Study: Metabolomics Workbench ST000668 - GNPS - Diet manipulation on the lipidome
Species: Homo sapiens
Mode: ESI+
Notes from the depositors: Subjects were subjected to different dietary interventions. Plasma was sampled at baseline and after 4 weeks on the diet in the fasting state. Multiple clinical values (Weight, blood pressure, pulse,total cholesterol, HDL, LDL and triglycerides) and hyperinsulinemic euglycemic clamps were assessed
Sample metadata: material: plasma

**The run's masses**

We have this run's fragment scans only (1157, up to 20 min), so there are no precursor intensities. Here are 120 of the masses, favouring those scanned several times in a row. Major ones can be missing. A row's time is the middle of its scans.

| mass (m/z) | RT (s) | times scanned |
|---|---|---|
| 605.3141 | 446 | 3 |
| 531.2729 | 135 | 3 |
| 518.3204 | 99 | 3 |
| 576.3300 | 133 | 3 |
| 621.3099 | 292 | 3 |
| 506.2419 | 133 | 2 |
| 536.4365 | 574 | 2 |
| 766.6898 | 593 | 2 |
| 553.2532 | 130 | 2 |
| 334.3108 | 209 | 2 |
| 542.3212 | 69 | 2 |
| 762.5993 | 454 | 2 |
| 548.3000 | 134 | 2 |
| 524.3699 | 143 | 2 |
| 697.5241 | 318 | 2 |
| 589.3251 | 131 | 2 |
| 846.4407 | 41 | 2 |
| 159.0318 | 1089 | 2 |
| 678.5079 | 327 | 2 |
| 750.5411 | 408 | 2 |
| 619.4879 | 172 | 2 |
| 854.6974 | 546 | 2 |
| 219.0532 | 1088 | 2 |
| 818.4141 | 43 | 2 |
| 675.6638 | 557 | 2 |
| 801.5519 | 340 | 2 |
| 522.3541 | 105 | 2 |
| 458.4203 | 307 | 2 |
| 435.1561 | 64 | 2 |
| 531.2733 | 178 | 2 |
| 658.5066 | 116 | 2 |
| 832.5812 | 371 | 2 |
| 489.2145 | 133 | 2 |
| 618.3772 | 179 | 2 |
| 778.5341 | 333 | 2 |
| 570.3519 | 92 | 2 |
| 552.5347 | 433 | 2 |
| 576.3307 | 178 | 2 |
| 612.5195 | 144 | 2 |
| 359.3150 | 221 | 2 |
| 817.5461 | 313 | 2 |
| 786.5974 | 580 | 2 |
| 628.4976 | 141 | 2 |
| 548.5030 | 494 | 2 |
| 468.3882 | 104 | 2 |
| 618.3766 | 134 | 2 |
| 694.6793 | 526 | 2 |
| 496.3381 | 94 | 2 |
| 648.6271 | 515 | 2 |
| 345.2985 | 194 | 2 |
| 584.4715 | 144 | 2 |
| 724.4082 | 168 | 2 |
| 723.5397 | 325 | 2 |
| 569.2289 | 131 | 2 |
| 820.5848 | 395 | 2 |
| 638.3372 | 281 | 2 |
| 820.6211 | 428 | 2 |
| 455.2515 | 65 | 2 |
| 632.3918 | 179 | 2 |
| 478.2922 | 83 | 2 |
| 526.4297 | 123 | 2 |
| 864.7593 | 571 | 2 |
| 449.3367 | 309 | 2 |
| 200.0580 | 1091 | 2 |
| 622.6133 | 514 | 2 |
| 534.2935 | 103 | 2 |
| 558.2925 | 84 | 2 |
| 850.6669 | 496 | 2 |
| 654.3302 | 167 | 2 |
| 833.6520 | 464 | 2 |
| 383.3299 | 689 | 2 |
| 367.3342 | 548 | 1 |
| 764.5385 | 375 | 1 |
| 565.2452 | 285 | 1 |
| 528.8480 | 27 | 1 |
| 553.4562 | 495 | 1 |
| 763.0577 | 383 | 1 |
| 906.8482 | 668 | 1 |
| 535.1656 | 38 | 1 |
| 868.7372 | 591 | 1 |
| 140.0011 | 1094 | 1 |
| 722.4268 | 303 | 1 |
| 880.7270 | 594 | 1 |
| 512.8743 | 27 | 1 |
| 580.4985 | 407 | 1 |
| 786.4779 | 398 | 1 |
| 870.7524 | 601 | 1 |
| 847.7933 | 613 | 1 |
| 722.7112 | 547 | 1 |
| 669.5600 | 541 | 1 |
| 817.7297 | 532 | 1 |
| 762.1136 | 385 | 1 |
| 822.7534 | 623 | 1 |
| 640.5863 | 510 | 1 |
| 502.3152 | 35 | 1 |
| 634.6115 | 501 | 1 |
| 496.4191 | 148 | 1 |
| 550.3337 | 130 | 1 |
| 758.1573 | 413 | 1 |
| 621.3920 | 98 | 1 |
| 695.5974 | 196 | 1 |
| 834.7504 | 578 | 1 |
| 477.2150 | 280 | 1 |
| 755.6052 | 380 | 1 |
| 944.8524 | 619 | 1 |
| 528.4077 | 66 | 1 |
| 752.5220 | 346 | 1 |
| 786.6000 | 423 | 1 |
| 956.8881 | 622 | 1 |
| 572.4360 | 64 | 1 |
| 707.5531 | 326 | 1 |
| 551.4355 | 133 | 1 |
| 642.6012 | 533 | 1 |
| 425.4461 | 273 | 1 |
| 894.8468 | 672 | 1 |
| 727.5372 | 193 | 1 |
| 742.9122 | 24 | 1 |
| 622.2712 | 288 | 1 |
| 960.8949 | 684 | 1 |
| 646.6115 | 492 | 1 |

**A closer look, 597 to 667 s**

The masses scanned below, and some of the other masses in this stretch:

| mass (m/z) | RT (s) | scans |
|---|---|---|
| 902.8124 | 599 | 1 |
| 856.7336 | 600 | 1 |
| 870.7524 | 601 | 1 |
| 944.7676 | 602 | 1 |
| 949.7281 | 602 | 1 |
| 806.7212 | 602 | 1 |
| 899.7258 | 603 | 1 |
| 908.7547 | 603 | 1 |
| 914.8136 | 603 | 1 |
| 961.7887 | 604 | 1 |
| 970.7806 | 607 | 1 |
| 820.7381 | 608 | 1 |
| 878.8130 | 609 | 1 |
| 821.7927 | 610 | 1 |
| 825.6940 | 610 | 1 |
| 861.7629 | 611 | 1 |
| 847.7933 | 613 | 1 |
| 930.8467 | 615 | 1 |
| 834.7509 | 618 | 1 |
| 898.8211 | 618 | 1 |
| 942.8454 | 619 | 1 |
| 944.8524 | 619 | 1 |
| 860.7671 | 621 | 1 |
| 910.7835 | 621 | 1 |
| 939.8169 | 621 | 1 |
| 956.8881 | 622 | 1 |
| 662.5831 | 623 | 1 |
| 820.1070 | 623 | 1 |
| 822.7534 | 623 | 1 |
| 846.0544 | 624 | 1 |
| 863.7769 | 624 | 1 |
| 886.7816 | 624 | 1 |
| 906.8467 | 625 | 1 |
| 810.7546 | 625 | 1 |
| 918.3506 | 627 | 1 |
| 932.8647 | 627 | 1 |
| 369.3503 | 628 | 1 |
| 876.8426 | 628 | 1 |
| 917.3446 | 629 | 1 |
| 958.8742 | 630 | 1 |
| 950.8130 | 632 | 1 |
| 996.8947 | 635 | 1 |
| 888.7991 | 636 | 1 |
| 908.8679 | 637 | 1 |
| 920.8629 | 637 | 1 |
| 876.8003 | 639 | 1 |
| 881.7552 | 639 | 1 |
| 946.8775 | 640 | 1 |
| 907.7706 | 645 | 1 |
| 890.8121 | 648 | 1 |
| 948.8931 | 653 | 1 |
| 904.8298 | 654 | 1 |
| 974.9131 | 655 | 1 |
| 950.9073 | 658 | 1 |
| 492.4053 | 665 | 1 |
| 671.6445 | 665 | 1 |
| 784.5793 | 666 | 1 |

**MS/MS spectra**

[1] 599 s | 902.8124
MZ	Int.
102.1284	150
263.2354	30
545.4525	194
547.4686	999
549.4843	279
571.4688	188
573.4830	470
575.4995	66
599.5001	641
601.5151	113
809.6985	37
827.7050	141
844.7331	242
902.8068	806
Ion formula C57H108NO6+; adduct and structure open.
Peaks:
- m/z 545.4525 C35H61O4+
- m/z 547.4686 C35H63O4+
- m/z 549.4843 C35H65O4+
- m/z 573.4830 C37H65O4+
- m/z 575.4995 C37H67O4+
- m/z 601.5151 C39H69O4+
- m/z 844.7331 C53H98NO6+ loss of C4H10
- m/z 902.8068 precursor

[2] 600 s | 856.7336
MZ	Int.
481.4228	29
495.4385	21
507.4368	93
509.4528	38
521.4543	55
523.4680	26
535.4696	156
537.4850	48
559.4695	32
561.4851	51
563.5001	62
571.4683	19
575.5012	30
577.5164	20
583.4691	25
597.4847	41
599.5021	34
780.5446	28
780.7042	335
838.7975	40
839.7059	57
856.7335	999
Ion formula C54H98NO6+; adduct and structure open.
Peaks:
- m/z 481.4228 C30H57O4+
- m/z 495.4385 C31H59O4+
- m/z 507.4368 C32H59O4+
- m/z 509.4528 C32H61O4+
- m/z 521.4543 C33H61O4+
- m/z 523.4680 C33H63O4+
- m/z 535.4696 C34H63O4+
- m/z 537.4850 C34H65O4+
- m/z 559.4695 C36H63O4+
- m/z 561.4851 C36H65O4+
- m/z 563.5001 C36H67O4+
- m/z 571.4683 C37H63O4+
- m/z 575.5012 C37H67O4+
- m/z 577.5164 C37H69O4+
- m/z 583.4691 C38H63O4+
- m/z 597.4847 C39H65O4+
- m/z 599.5021 C39H67O4+
- m/z 780.7042 C48H94NO6+ loss of C6H4
- m/z 839.7059 C54H95O6+ loss of NH3
- m/z 856.7335 precursor

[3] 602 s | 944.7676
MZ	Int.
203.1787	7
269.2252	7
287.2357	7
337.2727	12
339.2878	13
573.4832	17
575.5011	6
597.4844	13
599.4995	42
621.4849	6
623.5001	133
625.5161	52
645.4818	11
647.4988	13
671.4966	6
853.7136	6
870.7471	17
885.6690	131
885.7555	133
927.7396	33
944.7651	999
Ion formula C61H102NO6+; adduct and structure open.
Peaks:
- m/z 203.1787 C15H23+
- m/z 269.2252 C20H29+
- m/z 287.2357 C20H31O+
- m/z 337.2727 C21H37O3+
- m/z 339.2878 C21H39O3+
- m/z 573.4832 C37H65O4+
- m/z 575.5011 C37H67O4+
- m/z 597.4844 C39H65O4+
- m/z 599.4995 C39H67O4+
- m/z 621.4849 C41H65O4+
- m/z 623.5001 C41H67O4+
- m/z 625.5161 C41H69O4+
- m/z 645.4818 C43H65O4+
- m/z 647.4988 C43H67O4+
- m/z 671.4966 C45H67O4+
- m/z 885.7555 C59H99NO4+•
- m/z 927.7396 C61H99O6+ loss of NH3
- m/z 944.7651 precursor

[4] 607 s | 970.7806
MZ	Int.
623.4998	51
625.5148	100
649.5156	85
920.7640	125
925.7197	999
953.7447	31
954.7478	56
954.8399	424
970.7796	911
Tentative composition C63H104NO6+.
Peaks:
- m/z 623.4998 C41H67O4+
- m/z 625.5148 C41H69O4+
- m/z 649.5156 C43H69O4+
- m/z 920.7640 C59H102NO6+ loss of C4H2
- m/z 925.7197 C61H97O6+ loss of C2H7N
- m/z 954.7478 C62H100NO6+ loss of CH4
- m/z 970.7796 precursor

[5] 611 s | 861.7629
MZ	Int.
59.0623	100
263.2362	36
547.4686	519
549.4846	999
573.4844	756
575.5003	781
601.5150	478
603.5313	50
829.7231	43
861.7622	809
Tentative composition C53H101N2O6+. Another ion of the same compound would help confirm this.

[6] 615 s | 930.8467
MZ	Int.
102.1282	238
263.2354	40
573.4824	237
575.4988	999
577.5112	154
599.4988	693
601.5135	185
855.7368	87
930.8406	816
Ion formula C59H112NO6+; adduct and structure open.
Peaks:
- m/z 573.4824 C37H65O4+
- m/z 575.4988 C37H67O4+
- m/z 601.5135 C39H69O4+
- m/z 930.8406 precursor

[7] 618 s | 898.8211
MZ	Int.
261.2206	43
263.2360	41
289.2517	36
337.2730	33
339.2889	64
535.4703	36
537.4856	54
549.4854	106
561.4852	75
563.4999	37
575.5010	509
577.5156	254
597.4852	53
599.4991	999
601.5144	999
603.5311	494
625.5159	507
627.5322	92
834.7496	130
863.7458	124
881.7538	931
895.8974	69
Tentative composition C58H108NO5+. Another ion of the same compound would help confirm this.
Peaks:
- m/z 261.2206 C18H29O+
- m/z 263.2360 C18H31O+
- m/z 339.2889 C21H39O3+
- m/z 537.4856 C34H65O4+
- m/z 549.4854 C35H65O4+
- m/z 561.4852 C36H65O4+
- m/z 575.5010 C37H67O4+
- m/z 577.5156 C37H69O4+
- m/z 599.4991 C39H67O4+
- m/z 601.5144 C39H69O4+
- m/z 603.5311 C39H71O4+
- m/z 627.5322 C41H71O4+
- m/z 834.7496 C56H98O4+•

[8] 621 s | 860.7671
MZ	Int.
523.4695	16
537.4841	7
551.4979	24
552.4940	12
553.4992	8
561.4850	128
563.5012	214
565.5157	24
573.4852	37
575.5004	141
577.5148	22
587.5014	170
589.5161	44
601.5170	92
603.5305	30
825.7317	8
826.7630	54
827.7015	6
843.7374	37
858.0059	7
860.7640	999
Ion formula C54H102NO6+; adduct and structure open.
Peaks:
- m/z 523.4695 C33H63O4+
- m/z 551.4979 C35H67O4+
- m/z 552.4940 C34H66NO4+
- m/z 561.4850 C36H65O4+
- m/z 563.5012 C36H67O4+
- m/z 565.5157 C36H69O4+
- m/z 573.4852 C37H65O4+
- m/z 575.5004 C37H67O4+
- m/z 577.5148 C37H69O4+
- m/z 587.5014 C38H67O4+
- m/z 589.5161 C38H69O4+
- m/z 601.5170 C39H69O4+
- m/z 603.5305 C39H71O4+
- m/z 843.7374 C54H99O6+ loss of NH3
- m/z 860.7640 precursor

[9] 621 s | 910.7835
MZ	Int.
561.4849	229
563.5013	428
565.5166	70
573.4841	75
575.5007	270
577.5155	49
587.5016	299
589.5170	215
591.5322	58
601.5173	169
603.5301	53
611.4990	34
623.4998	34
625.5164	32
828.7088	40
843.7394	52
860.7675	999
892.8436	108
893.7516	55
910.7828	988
Ion formula C58H104NO6+; adduct and structure open.
Peaks:
- m/z 561.4849 C36H65O4+
- m/z 563.5013 C36H67O4+
- m/z 565.5166 C36H69O4+
- m/z 573.4841 C37H65O4+
- m/z 575.5007 C37H67O4+
- m/z 577.5155 C37H69O4+
- m/z 587.5016 C38H67O4+
- m/z 589.5170 C38H69O4+
- m/z 591.5322 C38H71O4+
- m/z 601.5173 C39H69O4+
- m/z 603.5301 C39H71O4+
- m/z 843.7394 C54H99O6+ loss of C4H5N
- m/z 860.7675 C54H102NO6+ loss of C4H2
- m/z 893.7516 C58H101O6+ loss of NH3
- m/z 910.7828 precursor

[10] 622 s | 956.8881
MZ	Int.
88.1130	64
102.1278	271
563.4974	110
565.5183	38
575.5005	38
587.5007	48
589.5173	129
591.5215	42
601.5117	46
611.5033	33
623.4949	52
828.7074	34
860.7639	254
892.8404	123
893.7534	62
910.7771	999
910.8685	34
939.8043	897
By mass alone: 102.1278 C6H16N+, 88.1130 C5H14N+. No confident formula. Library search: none.

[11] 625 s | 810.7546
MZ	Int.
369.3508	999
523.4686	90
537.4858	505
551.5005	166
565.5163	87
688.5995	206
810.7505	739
Lipid: TG 47:0 (C50H96O6, [M+NH4]+).
Peaks:
- m/z 369.3508 C27H45+
- m/z 523.4686 C33H63O4+
- m/z 537.4858 C34H65O4+
- m/z 551.5005 C35H67O4+
- m/z 565.5163 C36H69O4+
- m/z 810.7505 precursor

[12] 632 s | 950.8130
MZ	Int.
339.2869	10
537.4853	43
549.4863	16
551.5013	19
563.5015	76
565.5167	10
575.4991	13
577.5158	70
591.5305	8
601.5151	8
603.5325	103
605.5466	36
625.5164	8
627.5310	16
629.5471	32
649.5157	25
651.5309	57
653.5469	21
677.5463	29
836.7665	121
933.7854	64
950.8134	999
Ion formula C61H108NO6+; adduct and structure open. Likely class: Glycerolipids.
Peaks:
- m/z 339.2869 C21H39O3+
- m/z 537.4853 C34H65O4+
- m/z 549.4863 C35H65O4+
- m/z 551.5013 C35H67O4+
- m/z 563.5015 C36H67O4+
- m/z 565.5167 C36H69O4+
- m/z 575.4991 C37H67O4+
- m/z 577.5158 C37H69O4+
- m/z 591.5305 C38H71O4+
- m/z 601.5151 C39H69O4+
- m/z 603.5325 C39H71O4+
- m/z 605.5466 C39H73O4+
- m/z 625.5164 C41H69O4+
- m/z 627.5310 C41H71O4+
- m/z 629.5471 C41H73O4+
- m/z 649.5157 C43H69O4+
- m/z 651.5309 C43H71O4+
- m/z 653.5469 C43H73O4+
- m/z 677.5463 C45H73O4+
- m/z 933.7854 C61H105O6+ loss of NH3
- m/z 950.8134 precursor

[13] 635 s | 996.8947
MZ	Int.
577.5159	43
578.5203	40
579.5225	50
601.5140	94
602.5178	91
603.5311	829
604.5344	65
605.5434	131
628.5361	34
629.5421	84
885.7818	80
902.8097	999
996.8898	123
Ion formula C64H118NO6+; adduct and structure open. Likely class: Glycerolipids.
Peaks:
- m/z 577.5159 C37H69O4+
- m/z 601.5140 C39H69O4+
- m/z 603.5311 C39H71O4+
- m/z 885.7818 C57H105O6+
- m/z 902.8097 C57H108NO6+ loss of C7H10
- m/z 996.8898 precursor

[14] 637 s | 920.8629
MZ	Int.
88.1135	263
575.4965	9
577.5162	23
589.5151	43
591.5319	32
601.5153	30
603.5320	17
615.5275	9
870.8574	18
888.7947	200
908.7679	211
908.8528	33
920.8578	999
Tentative composition C58H114NO6+. This scan alone may not settle the call.

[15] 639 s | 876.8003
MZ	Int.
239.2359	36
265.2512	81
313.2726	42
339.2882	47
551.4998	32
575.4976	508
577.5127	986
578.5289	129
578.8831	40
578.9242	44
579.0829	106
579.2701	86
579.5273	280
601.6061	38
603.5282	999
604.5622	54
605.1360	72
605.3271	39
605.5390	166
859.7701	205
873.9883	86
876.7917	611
Level 3: TG 52:2 | C55H102O6 | [M+NH4]+.
Peaks:
- m/z 265.2512 C18H33O+
- m/z 313.2726 C19H37O3+
- m/z 339.2882 C21H39O3+
- m/z 575.4976 C37H67O4+
- m/z 603.5282 C39H71O4+
- m/z 604.5622 C39H74NO3+
- m/z 605.5390 C38H71NO4+•
- m/z 859.7701 C55H103O6+ loss of NH3
- m/z 876.7917 precursor

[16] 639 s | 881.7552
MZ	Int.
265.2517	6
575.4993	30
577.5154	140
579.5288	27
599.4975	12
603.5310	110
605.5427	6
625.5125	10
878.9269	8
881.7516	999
Comes out with scan 15, and together they fit one molecule, C55H102O6, as [M+NH4]+ there and [M+Na]+ here. That would make the ion C55H102NaO6+.
Peaks:
- m/z 265.2517 C18H33O+
- m/z 605.5427 C37H74NaO4+
- m/z 625.5125 C39H70NaO4+
- m/z 881.7516 precursor

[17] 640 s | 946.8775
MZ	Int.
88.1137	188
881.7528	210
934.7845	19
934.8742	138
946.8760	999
Tentative composition C60H116NO6+. This scan alone may not settle the call.

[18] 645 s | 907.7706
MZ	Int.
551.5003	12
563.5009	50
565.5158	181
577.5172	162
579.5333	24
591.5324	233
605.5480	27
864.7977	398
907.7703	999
Ion formula C57H104NaO6+; adduct and structure open. Likely class: Glycerolipids. Another ion of the same compound would help confirm this.

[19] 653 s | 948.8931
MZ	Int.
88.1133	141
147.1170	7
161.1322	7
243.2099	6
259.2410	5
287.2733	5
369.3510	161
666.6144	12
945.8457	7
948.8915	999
Ion C60H118NO6+, likely [M+NH4]+ of C60H114O6; structure open. This scan alone may not settle the call.
Peaks:
- m/z 147.1170 C11H15+
- m/z 161.1322 C12H17+
- m/z 369.3510 C27H45+
- m/z 948.8915 precursor

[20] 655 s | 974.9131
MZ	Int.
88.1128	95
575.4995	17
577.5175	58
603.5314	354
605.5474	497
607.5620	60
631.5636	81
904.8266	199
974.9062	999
Tentative composition C62H120NO6+. Likely class: Glycerolipids.
Peaks:
- m/z 577.5175 C37H69O4+
- m/z 603.5314 C39H71O4+
- m/z 605.5474 C39H73O4+
- m/z 607.5620 C39H75O4+
- m/z 631.5636 C41H75O4+
- m/z 904.8266 C57H110NO6+ loss of C5H10
- m/z 974.9062 precursor

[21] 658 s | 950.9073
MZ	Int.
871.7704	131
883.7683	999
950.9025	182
Tentative composition C60H120NO6+. Much of the strong signal is not assigned to this ion.

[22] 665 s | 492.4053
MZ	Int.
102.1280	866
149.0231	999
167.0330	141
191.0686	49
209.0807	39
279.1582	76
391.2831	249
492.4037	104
Tentative composition C30H54NO4+. This scan alone may not settle the call.
Peaks:
- m/z 102.1280 C6H16N+
- m/z 149.0231 C8H5O3+
- m/z 167.0330 C8H7O4+
- m/z 191.0686 C11H11O3+
- m/z 279.1582 C16H23O4+
- m/z 391.2831 C24H39O4+
- m/z 492.4037 precursor

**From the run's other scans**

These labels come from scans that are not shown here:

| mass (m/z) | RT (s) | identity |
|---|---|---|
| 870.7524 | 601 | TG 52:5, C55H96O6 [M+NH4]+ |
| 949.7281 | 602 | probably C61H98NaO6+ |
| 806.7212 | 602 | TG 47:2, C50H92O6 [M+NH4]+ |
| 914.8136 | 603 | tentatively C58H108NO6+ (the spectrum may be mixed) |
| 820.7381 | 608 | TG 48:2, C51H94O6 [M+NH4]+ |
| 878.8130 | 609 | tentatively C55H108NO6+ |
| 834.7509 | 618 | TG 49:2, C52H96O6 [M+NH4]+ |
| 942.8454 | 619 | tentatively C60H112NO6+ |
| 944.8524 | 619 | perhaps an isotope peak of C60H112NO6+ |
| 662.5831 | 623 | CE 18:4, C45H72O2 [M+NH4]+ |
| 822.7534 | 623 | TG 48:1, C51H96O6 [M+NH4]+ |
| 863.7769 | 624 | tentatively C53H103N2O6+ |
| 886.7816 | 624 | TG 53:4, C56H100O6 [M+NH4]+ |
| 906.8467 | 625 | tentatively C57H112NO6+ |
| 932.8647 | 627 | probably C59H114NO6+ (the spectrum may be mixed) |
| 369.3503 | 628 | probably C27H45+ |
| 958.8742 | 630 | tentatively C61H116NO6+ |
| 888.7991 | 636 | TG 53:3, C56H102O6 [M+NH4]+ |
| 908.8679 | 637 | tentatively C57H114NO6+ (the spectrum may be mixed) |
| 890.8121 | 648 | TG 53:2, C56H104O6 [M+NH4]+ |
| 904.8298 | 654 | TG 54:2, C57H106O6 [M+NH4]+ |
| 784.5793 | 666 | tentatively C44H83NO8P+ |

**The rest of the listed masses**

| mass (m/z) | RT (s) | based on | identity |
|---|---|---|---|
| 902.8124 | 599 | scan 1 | C57H108NO6+ |
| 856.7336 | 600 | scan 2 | C54H98NO6+ |
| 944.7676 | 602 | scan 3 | C61H102NO6+ |
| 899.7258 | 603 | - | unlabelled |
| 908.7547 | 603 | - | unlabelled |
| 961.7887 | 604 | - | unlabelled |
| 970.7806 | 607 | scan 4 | tentatively C63H104NO6+ |
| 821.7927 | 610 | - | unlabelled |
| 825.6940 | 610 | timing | probably [M+Na]+ of the molecule that gives 820.7381 (TG 48:2) |
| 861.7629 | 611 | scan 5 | tentatively C53H101N2O6+ |
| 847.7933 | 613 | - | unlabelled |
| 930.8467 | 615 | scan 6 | C59H112NO6+ |
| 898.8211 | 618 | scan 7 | tentatively C58H108NO5+ |
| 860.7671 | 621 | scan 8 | C54H102NO6+ |
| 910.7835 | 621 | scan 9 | C58H104NO6+ |
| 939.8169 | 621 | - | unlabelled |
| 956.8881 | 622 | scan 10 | unlabelled |
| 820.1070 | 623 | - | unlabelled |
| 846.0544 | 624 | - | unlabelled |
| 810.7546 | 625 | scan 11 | TG 47:0, C50H96O6 [M+NH4]+ |
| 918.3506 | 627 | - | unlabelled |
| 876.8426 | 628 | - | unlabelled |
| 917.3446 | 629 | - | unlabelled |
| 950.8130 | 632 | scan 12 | C61H108NO6+ |
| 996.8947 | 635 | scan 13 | C64H118NO6+ |
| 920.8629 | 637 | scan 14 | tentatively C58H114NO6+ |
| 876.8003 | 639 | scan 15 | TG 52:2, C55H102O6 [M+NH4]+ |
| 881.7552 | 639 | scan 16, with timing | probably [M+Na]+ of the molecule that gives 876.8003 (TG 52:2) |
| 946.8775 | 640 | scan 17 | tentatively C60H116NO6+ |
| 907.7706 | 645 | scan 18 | probably C57H104NaO6+ |
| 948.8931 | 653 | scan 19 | probably C60H114O6 [M+NH4]+ |
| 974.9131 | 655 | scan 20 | tentatively C62H120NO6+ |
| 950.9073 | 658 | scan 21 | tentatively C60H120NO6+ (the spectrum may be mixed) |
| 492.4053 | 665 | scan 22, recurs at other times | tentatively C30H54NO4+ (perhaps background, or a peak's tail) |
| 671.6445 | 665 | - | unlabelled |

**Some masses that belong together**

- At 608 s, 2 masses probably come from one molecule, TG 48:2 (C51H94O6): 820.7381 [M+NH4]+ and 825.6940 [M+Na]+.
- At 639 s, 2 masses probably come from one molecule, TG 52:2 (C55H102O6): 876.8003 [M+NH4]+ and 881.7552 [M+Na]+.